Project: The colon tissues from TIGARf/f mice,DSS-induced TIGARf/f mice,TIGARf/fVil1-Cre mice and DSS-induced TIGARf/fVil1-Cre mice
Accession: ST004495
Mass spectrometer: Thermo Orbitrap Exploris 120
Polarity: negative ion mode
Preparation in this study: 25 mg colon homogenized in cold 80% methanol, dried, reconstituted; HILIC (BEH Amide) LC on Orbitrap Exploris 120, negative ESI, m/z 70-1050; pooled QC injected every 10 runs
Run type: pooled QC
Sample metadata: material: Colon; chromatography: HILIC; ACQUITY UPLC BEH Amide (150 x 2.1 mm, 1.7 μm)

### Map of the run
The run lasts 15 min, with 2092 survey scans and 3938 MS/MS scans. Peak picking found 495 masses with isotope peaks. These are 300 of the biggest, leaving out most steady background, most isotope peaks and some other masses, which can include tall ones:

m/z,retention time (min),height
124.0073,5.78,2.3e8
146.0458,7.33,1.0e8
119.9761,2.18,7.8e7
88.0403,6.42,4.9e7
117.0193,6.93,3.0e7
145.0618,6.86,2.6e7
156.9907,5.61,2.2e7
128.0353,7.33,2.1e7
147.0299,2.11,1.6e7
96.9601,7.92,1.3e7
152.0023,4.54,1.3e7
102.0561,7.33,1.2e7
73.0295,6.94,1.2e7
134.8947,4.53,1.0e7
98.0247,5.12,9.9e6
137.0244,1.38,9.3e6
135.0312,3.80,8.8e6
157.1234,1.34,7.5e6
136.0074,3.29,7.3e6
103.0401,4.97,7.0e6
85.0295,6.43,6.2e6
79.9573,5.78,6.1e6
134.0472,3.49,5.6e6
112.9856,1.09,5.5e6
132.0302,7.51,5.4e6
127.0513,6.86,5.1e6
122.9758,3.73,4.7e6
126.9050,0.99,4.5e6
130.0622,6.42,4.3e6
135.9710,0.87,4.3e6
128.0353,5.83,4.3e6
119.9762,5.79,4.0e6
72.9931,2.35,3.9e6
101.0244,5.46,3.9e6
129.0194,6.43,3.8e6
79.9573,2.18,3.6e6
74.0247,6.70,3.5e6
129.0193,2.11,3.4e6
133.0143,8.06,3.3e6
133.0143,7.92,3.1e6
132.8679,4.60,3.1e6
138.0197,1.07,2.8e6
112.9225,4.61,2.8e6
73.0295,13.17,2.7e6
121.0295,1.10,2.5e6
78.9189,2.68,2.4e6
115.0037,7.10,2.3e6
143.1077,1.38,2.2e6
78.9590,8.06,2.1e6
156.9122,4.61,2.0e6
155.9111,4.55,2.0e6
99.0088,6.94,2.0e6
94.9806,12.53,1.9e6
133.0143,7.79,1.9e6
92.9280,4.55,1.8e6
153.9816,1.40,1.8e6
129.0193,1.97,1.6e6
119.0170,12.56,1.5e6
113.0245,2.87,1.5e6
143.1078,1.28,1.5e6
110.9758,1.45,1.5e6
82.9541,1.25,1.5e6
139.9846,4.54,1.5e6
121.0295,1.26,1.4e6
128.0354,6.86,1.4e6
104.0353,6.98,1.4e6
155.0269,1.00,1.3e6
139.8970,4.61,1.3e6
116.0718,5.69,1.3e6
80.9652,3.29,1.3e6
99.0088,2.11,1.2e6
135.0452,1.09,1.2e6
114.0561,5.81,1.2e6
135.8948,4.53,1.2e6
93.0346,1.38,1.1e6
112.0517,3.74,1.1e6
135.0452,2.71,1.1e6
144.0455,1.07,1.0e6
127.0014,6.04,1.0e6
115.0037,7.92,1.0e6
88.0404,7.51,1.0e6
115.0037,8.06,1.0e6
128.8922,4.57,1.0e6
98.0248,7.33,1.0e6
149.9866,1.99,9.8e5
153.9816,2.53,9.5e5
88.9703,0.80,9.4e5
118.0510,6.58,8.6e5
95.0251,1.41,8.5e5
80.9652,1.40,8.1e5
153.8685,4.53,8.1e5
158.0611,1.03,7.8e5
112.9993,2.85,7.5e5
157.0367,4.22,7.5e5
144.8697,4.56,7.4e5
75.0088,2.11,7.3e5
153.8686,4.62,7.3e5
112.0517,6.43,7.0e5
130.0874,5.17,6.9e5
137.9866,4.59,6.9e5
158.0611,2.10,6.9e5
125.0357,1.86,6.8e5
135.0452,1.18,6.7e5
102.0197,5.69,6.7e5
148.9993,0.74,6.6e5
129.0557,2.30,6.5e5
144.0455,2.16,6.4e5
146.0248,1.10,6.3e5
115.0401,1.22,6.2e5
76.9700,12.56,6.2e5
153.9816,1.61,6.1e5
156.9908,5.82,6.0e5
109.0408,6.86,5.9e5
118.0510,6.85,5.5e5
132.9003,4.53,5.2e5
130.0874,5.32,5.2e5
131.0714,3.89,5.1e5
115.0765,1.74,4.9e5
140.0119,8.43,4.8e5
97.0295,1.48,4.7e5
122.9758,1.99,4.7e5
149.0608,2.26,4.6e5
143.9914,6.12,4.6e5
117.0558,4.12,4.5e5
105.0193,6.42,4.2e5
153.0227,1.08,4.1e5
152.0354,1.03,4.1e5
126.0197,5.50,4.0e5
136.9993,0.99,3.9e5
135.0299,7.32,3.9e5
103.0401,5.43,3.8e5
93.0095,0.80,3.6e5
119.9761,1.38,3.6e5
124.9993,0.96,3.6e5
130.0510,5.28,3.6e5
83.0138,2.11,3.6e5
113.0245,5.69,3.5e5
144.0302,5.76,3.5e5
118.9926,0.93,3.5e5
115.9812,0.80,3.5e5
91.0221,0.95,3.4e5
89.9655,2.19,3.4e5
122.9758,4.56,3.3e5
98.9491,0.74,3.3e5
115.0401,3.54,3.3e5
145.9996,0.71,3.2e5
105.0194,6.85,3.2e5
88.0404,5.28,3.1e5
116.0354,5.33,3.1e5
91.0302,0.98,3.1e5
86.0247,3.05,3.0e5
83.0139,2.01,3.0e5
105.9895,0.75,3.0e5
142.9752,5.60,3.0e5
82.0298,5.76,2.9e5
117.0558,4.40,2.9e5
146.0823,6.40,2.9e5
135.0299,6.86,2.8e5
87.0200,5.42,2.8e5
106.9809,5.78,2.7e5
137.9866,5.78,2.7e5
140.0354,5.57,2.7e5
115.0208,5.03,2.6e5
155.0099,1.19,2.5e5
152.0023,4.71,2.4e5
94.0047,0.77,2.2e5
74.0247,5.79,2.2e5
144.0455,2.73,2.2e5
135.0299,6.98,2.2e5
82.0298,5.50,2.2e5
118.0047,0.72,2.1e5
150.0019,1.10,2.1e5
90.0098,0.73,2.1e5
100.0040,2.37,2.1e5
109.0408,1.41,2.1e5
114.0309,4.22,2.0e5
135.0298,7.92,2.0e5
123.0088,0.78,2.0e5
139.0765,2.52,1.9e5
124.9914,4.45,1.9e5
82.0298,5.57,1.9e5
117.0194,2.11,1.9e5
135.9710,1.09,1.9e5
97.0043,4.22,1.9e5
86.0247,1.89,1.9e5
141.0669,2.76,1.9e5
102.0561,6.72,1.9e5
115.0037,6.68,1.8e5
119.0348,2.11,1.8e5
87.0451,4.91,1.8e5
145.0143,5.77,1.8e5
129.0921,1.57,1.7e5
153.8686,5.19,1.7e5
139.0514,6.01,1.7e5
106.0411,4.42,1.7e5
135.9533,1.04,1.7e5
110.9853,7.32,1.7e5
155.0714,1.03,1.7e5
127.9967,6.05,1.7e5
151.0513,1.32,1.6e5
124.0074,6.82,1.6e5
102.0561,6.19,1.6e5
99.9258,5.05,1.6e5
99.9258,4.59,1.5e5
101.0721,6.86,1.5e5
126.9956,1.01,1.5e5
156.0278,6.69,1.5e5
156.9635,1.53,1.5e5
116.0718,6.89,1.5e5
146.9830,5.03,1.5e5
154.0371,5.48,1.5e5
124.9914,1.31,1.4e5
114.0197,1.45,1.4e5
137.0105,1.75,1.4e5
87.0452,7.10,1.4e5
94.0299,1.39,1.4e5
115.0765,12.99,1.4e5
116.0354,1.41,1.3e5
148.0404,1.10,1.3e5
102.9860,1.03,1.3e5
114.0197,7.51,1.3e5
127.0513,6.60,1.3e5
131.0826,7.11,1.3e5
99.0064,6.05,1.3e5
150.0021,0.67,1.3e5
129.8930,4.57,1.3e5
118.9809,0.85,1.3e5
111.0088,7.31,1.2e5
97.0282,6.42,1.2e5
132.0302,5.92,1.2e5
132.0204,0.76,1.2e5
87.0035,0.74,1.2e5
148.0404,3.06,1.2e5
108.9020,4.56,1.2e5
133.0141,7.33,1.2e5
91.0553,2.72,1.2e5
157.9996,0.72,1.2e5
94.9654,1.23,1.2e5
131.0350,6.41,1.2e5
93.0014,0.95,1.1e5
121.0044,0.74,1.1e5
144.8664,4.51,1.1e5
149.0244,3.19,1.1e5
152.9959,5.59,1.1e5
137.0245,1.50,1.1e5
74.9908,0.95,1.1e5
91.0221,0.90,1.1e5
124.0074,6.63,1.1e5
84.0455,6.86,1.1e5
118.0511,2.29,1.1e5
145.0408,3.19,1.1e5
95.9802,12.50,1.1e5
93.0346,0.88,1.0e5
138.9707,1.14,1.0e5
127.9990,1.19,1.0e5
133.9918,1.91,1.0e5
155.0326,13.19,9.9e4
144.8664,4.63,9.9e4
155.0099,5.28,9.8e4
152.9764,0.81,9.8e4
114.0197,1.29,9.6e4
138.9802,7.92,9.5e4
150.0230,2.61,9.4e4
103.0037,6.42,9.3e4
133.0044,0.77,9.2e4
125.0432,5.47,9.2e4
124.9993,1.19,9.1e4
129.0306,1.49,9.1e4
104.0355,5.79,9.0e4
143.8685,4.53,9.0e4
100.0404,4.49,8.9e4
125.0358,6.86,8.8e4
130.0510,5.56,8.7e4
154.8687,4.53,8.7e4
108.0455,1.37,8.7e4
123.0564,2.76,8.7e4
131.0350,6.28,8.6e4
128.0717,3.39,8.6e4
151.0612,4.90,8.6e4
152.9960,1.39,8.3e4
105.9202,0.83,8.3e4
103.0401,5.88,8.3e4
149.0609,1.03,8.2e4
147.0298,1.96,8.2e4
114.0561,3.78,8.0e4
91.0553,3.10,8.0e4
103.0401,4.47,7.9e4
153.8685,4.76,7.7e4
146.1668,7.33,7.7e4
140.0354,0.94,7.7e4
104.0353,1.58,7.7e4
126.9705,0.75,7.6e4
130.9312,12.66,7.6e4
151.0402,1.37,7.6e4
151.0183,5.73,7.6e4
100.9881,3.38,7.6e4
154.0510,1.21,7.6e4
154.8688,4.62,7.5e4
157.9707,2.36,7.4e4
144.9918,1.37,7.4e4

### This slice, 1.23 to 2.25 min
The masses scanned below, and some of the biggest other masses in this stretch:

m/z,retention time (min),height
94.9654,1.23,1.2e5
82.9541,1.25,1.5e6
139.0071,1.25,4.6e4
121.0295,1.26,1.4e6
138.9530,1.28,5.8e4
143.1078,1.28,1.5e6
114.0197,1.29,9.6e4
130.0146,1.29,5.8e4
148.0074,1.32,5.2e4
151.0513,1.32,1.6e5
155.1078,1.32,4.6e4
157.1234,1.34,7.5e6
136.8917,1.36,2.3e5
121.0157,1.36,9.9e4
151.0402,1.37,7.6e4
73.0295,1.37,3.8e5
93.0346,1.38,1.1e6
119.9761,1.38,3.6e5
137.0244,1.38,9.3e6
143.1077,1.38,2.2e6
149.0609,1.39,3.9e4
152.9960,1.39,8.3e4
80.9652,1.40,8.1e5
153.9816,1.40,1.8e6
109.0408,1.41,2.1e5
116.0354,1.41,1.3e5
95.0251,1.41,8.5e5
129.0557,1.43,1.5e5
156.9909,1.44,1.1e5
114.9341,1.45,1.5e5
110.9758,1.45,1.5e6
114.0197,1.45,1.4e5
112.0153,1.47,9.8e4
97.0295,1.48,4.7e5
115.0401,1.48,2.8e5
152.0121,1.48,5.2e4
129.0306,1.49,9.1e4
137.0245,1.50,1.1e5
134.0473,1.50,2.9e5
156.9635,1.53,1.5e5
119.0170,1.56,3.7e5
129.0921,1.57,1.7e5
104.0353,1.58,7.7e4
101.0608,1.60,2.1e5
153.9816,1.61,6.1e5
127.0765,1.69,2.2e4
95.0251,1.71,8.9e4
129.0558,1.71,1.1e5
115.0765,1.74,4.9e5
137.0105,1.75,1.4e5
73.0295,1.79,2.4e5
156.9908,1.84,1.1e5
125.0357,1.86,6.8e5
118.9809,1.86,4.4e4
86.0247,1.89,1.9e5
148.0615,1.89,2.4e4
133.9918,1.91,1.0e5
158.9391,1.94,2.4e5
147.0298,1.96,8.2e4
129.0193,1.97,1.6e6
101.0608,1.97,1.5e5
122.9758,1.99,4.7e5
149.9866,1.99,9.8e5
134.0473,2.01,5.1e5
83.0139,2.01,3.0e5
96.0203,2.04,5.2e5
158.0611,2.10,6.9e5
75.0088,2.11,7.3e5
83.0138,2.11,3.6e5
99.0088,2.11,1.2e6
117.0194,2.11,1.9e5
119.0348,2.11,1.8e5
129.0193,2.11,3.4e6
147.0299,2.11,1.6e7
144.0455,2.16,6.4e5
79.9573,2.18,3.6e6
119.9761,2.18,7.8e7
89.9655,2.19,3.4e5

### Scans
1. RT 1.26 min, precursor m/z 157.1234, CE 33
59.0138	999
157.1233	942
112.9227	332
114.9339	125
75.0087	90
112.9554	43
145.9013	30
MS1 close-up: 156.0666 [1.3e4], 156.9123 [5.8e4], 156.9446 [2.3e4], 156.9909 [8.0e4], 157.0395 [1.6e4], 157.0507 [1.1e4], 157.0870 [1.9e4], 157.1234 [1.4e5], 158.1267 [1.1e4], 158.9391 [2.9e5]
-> C9H17O2-; most likely C9H18O2 as [M-H]-. No structure assigned.
Structure candidates for C9H18O2 [M-H]-, most likely first:
  Heptyl acetate, CCCCCCCOC(C)=O, p=0.14
  3,5,5-trimethyl-hexanoic acid, CC(CC(=O)O)CC(C)(C)C, p=0.07
  none of these, p=0.79
Peaks:
  157.1233 precursor
  59.0138 C2H3O2- (loss of C7H14)

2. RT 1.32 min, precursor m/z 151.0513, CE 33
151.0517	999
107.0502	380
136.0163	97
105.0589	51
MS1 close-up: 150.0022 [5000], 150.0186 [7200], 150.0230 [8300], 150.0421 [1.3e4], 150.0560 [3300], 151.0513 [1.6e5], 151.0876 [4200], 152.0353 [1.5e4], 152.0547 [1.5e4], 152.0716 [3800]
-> C7H7N2O2-; most likely C7H8N2O2 as [M-H]-. No structure assigned.

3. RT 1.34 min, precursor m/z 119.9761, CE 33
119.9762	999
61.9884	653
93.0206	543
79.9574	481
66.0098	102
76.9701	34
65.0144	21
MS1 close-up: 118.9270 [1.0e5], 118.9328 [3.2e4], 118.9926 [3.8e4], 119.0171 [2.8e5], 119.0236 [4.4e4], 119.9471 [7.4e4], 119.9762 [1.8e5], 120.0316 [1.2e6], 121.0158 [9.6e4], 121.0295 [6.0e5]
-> Ion formula C2H2NO3S-; adduct and structure open.
Peaks:
  119.9762 precursor
  76.9701 CHO2S- (loss of HNCO)

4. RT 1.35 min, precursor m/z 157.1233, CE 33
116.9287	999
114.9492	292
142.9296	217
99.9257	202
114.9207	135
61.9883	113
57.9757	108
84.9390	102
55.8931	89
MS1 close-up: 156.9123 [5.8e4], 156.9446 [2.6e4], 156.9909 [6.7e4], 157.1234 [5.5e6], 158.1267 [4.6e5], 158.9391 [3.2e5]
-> Best ion formula, uncertain: C9H17O2-. Much of the strong signal is not assigned to this ion.

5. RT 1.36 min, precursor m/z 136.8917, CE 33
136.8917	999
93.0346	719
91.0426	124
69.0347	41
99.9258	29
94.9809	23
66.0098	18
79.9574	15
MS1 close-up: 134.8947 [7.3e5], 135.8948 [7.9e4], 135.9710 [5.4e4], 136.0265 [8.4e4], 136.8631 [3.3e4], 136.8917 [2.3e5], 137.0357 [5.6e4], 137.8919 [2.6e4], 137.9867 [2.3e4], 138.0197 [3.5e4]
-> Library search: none. Formula: undetermined.

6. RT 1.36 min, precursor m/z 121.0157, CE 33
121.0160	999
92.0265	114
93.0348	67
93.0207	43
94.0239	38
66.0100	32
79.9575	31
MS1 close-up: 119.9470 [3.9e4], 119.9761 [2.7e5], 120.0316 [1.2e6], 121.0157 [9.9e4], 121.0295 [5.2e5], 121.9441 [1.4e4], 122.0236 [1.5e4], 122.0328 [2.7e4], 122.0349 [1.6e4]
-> Best ion formula, uncertain: C4HN4O-. This spectrum alone may not be enough to confirm it. The spectrum may be mixed.

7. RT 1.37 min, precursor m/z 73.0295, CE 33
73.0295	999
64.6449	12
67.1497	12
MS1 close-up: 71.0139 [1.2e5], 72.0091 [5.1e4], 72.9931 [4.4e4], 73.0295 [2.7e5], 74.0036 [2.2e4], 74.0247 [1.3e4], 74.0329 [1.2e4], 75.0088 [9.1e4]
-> Best ion formula, uncertain: C3H5O2-. May be an in-source fragment.

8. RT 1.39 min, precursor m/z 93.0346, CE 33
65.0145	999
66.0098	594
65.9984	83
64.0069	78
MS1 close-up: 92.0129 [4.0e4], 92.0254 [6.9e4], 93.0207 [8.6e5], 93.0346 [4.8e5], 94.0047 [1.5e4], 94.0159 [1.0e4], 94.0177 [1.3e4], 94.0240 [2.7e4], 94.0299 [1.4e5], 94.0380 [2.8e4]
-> Best ion formula, uncertain: C6H5O-. This spectrum alone may not be enough to confirm it. The spectrum may be mixed.

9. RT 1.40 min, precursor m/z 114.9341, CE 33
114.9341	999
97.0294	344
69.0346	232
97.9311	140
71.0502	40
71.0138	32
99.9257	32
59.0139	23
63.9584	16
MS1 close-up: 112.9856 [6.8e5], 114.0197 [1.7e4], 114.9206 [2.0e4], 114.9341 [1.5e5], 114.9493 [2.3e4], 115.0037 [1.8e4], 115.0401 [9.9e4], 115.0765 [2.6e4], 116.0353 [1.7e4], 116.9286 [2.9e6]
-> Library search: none. Formula: undetermined. The spectrum may be mixed.

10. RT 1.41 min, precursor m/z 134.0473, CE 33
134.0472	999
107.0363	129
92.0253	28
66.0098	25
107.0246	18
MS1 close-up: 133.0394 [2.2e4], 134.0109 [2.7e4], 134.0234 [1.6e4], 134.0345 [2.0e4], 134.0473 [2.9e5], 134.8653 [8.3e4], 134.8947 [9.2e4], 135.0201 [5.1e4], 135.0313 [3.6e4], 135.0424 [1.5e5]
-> C5H4N5-; most likely C5H5N5 as [M-H]-. No structure assigned.
Structure candidates for C5H5N5 [M-H]-, most likely first:
  Adenine, Nc1nc[nH]c2ncnc1-2, p=0.38
  none of these, p=0.62
Peaks:
  134.0472 precursor
  107.0363 C4H3N4- (loss of HCN)
  92.0253 C4H2N3- (loss of CH2N2)

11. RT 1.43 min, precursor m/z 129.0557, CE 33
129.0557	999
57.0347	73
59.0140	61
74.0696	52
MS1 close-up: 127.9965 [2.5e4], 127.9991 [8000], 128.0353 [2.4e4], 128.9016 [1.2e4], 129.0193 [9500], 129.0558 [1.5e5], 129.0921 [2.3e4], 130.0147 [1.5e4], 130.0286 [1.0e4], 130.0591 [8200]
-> Ion formula C6H9O3-; adduct and structure open.
Peaks:
  129.0557 precursor
  59.0140 C2H3O2- (loss of C4H6O)
  57.0347 C3H5O- (loss of C3H4O2)

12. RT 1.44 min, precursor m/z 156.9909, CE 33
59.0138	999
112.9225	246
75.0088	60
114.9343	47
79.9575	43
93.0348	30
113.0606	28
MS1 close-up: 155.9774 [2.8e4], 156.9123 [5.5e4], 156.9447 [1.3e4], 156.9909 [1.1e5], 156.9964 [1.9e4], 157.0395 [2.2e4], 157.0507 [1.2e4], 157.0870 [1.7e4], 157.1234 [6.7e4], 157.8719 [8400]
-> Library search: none. Formula: undetermined. Precursor loses H3PO4 to 59.0138. Small ions: 75.0088 C2H3O3-, 59.0138 C2H3O2-. The spectrum may be mixed.

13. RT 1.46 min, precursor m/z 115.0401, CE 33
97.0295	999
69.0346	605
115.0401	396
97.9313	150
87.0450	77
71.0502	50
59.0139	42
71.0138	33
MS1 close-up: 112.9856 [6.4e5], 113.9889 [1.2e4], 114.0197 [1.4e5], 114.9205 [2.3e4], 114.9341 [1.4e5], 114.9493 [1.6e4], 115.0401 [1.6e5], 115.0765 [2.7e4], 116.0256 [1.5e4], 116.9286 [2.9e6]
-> Ion formula C5H7O3-; adduct and structure open.
Peaks:
  115.0401 precursor
  97.0295 C5H5O2- (loss of H2O)
  87.0450 C4H7O2- (loss of CO)
  71.0502 C4H7O- (loss of CO2)
  69.0346 C4H5O- (loss of CH2O2)
  59.0139 C2H3O2- (loss of C3H4O)

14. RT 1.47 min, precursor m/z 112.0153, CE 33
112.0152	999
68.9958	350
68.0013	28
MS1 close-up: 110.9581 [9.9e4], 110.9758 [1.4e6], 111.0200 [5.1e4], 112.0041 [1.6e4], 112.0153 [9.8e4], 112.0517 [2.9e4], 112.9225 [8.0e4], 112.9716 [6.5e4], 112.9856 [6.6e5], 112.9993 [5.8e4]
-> Ion formula C3H2N3O2-; adduct and structure open.

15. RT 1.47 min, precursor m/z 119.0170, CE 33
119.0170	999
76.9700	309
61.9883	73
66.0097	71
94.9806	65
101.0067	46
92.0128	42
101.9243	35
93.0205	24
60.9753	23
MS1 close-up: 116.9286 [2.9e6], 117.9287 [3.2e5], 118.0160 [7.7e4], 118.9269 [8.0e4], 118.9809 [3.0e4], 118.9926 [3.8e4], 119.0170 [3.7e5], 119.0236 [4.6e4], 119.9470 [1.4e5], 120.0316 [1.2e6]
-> Likely inorganic or metal-containing ion. This scan alone may not settle the call.

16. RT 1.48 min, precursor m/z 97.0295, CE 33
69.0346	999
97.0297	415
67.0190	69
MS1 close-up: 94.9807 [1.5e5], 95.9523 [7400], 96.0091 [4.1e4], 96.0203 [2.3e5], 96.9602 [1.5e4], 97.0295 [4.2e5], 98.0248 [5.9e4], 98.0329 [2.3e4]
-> Ion formula C5H5O2-; adduct and structure open. This ion alone may not settle the call.
Peaks:
  97.0297 precursor
  69.0346 C4H5O- (loss of CO)
  67.0190 C4H3O- (loss of CH2O)

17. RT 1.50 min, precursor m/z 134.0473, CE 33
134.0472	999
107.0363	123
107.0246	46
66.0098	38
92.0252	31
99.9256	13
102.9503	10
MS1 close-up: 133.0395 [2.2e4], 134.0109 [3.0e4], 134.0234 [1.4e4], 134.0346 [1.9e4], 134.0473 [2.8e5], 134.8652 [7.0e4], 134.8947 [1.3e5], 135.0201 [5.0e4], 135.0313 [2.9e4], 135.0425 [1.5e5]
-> C5H4N5-; most likely C5H5N5 as [M-H]-. No structure assigned.
Structure candidates for C5H5N5 [M-H]-, most likely first:
  Adenine, Nc1nc[nH]c2ncnc1-2, p=0.38
  none of these, p=0.62
Peaks:
  134.0472 precursor
  107.0363 C4H3N4- (loss of HCN)
  92.0252 C4H2N3- (loss of CH2N2)

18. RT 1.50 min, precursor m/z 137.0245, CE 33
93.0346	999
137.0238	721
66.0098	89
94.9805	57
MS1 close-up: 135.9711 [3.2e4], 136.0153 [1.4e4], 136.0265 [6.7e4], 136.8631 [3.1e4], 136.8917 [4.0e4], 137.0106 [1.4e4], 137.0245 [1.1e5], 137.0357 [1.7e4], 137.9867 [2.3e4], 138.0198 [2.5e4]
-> C7H5O3-; most likely C7H6O3 as [M-H]-. No structure assigned.
Structure candidates for C7H6O3 [M-H]-, most likely first:
  Salicylic acid, O=C(O)c1ccccc1O, p=0.15
  none of these, p=0.85
Peaks:
  137.0238 precursor
  93.0346 C6H5O- (loss of CO2)

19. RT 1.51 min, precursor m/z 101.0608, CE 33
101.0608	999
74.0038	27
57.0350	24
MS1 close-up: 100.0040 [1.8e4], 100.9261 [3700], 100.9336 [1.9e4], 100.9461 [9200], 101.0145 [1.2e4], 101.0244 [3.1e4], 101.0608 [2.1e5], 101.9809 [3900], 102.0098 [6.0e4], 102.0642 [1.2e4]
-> C5H9O2-; most likely C5H10O2 as [M-H]-. No structure assigned.

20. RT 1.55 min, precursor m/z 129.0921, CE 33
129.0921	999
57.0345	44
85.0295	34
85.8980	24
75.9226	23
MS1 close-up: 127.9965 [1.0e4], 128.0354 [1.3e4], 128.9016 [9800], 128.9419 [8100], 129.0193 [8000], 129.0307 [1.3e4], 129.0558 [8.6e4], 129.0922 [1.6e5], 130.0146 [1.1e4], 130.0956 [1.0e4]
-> Ion formula C7H13O2-; adduct and structure open.
Peaks:
  129.0921 precursor
  85.0295 C4H5O2- (loss of C3H8)
  57.0345 C3H5O- (loss of C4H8O)

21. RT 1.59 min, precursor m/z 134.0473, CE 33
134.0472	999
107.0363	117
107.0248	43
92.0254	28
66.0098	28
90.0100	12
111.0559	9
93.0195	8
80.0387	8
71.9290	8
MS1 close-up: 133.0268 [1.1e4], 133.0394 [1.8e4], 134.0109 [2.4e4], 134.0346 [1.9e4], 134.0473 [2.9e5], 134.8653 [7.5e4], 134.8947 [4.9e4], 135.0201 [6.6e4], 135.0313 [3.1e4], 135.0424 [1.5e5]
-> C5H4N5-; most likely C5H5N5 as [M-H]-. No structure assigned.
Structure candidates for C5H5N5 [M-H]-, most likely first:
  Adenine, Nc1nc[nH]c2ncnc1-2, p=0.37
  none of these, p=0.63
Peaks:
  134.0472 precursor
  107.0363 C4H3N4- (loss of HCN)
  92.0254 C4H2N3- (loss of CH2N2)
  90.0100 C4N3- (loss of CH4N2)

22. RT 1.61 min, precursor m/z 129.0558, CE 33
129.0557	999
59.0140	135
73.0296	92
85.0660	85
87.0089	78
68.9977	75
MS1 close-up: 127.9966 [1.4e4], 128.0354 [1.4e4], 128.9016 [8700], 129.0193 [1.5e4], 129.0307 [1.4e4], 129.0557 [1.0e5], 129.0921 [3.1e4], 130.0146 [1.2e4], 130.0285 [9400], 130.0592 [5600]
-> Ion formula C6H9O3-; adduct and structure open.
Peaks:
  129.0557 precursor
  87.0089 C3H3O3- (loss of C3H6)
  85.0660 C5H9O- (loss of CO2)
  73.0296 C3H5O2- (loss of C3H4O)
  68.9977 C3HO2- (loss of C3H8O)
  59.0140 C2H3O2- (loss of C4H6O)

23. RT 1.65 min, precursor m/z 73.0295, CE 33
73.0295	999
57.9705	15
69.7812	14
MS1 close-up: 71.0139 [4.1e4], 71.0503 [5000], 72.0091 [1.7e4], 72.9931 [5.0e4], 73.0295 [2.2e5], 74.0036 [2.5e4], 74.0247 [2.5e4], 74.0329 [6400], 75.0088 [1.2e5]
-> Ion formula C3H5O2-; adduct and structure open. May be an in-source fragment.

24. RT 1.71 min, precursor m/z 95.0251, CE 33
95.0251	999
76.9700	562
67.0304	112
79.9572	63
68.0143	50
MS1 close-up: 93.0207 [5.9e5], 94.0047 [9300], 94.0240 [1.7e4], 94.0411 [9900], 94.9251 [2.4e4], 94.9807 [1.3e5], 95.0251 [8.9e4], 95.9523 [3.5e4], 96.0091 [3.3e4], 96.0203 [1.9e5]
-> C4H3N2O-; most likely C4H4N2O as [M-H]-. No structure assigned. The spectrum may be mixed.

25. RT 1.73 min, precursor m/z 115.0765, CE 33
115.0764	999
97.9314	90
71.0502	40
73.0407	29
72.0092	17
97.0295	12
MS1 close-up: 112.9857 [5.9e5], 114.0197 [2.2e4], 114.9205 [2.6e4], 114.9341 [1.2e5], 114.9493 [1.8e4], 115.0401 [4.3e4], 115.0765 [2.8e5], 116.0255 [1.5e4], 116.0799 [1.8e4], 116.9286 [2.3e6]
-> C6H11O2-; most likely C6H12O2 as [M-H]-. No structure assigned.

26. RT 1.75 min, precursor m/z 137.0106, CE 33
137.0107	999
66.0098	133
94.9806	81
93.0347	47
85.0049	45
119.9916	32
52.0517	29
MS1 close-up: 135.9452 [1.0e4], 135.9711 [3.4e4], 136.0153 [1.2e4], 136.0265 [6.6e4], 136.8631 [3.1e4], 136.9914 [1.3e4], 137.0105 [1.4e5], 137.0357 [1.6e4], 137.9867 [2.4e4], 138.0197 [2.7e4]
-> Best ion formula, uncertain: C4HN4O2-.

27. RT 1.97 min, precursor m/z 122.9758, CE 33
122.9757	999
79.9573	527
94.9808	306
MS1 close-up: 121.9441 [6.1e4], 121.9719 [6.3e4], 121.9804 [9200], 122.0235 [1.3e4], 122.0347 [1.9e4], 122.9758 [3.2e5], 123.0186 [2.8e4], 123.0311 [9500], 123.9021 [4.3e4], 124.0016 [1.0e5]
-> C2H3O4S-; most likely C2H4O4S as [M-H]-. No structure assigned. Class: Organic sulfonic acids and derivatives.
Structure candidates for C2H4O4S [M-H]-, most likely first:
  Sulfoacetaldehyde, O=CCS(=O)(=O)O, p=0.48
  oxirane-2-sulfonic acid, O=S(=O)(O)C1CO1, p=0.04
  none of these, p=0.48
Peaks:
  122.9757 precursor
  94.9808 CH3O3S- (loss of CO)

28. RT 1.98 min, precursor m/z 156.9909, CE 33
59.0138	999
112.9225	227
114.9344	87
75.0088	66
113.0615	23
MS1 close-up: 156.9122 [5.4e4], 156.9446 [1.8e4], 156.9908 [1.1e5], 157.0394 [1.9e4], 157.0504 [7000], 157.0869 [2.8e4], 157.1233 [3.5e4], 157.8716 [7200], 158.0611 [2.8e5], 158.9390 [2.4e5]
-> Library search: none. Formula: undetermined. Precursor loses H3PO4 to 59.0138. Small ions: 75.0088 C2H3O3-, 59.0138 C2H3O2-. The spectrum may be mixed.

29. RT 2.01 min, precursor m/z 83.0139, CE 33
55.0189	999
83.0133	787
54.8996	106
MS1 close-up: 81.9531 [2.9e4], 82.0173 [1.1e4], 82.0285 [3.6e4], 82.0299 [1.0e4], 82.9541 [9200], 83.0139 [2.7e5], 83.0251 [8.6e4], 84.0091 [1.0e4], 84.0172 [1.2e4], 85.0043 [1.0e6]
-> Ion formula C4H3O2-; adduct and structure open. May be an in-source fragment.
Peaks:
  83.0133 precursor
  55.0189 C3H3O- (loss of CO)

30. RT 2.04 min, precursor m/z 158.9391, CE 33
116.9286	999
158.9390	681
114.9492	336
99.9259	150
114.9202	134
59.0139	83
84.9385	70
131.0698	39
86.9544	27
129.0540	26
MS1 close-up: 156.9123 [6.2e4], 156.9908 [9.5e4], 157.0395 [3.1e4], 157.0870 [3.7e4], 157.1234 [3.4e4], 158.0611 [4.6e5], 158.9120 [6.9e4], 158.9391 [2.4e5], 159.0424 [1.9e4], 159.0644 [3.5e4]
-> Likely inorganic or metal-containing ion.

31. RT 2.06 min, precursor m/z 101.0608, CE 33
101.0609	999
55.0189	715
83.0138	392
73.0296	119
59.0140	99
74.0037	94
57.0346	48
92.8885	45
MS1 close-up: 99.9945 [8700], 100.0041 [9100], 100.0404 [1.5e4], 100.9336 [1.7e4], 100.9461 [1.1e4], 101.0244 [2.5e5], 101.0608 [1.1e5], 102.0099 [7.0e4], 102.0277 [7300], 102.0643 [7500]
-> C5H9O2-; most likely C5H10O2 as [M-H]-. No structure assigned.
Structure candidates for C5H10O2 [M-H]-, most likely first:
  Pivalic acid, CC(C)(C)C(=O)O, p=0.19
  Ethyl propionate, CCOC(=O)CC, p=0.09
  2-methylbutanoate, CCC(C)C(=O)O, p=0.09
  isovalerate, CC(C)CC(=O)O, p=0.04
  none of these, p=0.59
Peaks:
  101.0609 precursor
  73.0296 C3H5O2- (loss of C2H4)
  59.0140 C2H3O2- (loss of C3H6)
  57.0346 C3H5O- (loss of C2H4O)
  55.0189 C3H3O- (loss of C2H6O)

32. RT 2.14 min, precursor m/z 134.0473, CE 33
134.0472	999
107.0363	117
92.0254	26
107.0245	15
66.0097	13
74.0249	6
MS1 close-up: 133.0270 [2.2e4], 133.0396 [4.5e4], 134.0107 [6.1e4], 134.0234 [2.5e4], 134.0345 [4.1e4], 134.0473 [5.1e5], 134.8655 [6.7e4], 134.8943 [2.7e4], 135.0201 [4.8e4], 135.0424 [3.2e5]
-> C5H4N5-; most likely C5H5N5 as [M-H]-. No structure assigned.
Structure candidates for C5H5N5 [M-H]-, most likely first:
  Adenine, Nc1nc[nH]c2ncnc1-2, p=0.38
  none of these, p=0.62
Peaks:
  134.0472 precursor
  107.0363 C4H3N4- (loss of HCN)
  92.0254 C4H2N3- (loss of CH2N2)

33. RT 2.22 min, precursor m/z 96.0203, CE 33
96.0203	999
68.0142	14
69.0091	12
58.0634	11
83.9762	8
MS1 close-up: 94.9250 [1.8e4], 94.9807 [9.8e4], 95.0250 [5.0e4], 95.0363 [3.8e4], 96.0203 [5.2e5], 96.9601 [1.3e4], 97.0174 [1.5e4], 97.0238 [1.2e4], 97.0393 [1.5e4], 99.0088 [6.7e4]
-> C3H2N3O-; most likely C3H3N3O as [M-H]-. No structure assigned.

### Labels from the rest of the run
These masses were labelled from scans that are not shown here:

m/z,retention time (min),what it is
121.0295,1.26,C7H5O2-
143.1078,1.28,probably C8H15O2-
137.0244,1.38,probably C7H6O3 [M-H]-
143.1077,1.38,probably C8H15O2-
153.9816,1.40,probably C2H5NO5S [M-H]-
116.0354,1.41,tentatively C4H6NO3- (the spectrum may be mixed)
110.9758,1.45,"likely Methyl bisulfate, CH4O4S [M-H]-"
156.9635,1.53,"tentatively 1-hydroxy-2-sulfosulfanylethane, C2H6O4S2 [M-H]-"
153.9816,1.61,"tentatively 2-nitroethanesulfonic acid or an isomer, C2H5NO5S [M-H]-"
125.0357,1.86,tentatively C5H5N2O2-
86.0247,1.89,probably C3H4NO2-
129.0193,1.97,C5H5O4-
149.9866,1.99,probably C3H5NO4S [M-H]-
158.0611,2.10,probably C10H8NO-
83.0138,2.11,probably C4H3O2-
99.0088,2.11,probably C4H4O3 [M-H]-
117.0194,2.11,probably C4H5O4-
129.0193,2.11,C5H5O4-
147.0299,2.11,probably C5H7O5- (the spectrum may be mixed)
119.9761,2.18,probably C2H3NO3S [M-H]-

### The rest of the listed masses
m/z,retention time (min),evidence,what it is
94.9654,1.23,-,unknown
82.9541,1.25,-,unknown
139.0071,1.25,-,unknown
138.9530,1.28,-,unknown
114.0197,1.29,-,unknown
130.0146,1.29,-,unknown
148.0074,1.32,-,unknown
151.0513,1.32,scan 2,probably C7H8N2O2 [M-H]-
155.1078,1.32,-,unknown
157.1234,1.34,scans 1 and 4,probably C9H18O2 [M-H]-
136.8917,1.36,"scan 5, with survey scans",probably an isotope peak of 134.8947
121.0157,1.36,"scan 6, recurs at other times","tentatively C4HN4O- (the spectrum may be mixed) (perhaps background, or a peak's tail)"
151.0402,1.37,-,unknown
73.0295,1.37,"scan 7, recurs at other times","tentatively C3H5O2- (perhaps background, or a peak's tail)"
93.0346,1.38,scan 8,tentatively C6H5O- (the spectrum may be mixed)
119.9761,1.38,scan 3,C2H2NO3S-
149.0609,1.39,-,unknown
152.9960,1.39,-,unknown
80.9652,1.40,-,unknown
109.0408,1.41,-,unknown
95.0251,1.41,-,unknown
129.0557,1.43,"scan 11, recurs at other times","C6H9O3- (perhaps background, or a peak's tail)"
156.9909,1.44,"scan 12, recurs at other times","unknown (perhaps background, or a peak's tail)"
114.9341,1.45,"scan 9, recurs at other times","unknown (perhaps background, or a peak's tail)"
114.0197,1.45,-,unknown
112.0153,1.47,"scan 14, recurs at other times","probably C3H2N3O2- (perhaps background, or a peak's tail)"
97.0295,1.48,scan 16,probably C5H5O2-
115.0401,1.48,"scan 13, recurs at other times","C5H7O3- (perhaps background, or a peak's tail)"
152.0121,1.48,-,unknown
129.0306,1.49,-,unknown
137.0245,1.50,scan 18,probably C7H6O3 [M-H]-
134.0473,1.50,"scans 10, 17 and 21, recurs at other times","probably C5H5N5 [M-H]- (perhaps background, or a peak's tail)"
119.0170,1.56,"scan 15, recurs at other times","probably an inorganic or metal-containing ion (perhaps background, or a peak's tail)"
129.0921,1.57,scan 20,C7H13O2-
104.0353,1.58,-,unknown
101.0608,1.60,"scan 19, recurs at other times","probably C5H10O2 [M-H]- (perhaps background, or a peak's tail)"
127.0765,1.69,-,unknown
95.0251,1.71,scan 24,probably C4H4N2O [M-H]- (the spectrum may be mixed)
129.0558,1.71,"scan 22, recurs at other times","C6H9O3- (perhaps background, or a peak's tail)"
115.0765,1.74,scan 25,probably C6H12O2 [M-H]-
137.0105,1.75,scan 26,tentatively C4HN4O2-
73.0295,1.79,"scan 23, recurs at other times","probably C3H5O2- (perhaps background, or a peak's tail)"
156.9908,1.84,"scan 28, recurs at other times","unknown (perhaps background, or a peak's tail)"
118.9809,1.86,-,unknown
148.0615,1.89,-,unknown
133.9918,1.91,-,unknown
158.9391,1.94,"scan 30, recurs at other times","probably an inorganic or metal-containing ion (perhaps background, or a peak's tail)"
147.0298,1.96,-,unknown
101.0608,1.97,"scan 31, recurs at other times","probably C5H10O2 [M-H]- (perhaps background, or a peak's tail)"
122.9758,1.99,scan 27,probably C2H4O4S [M-H]-
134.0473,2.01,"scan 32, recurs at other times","probably C5H5N5 [M-H]- (perhaps background, or a peak's tail)"
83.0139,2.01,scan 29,probably C4H3O2-
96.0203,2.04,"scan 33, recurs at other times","probably C3H3N3O [M-H]- (perhaps background, or a peak's tail)"
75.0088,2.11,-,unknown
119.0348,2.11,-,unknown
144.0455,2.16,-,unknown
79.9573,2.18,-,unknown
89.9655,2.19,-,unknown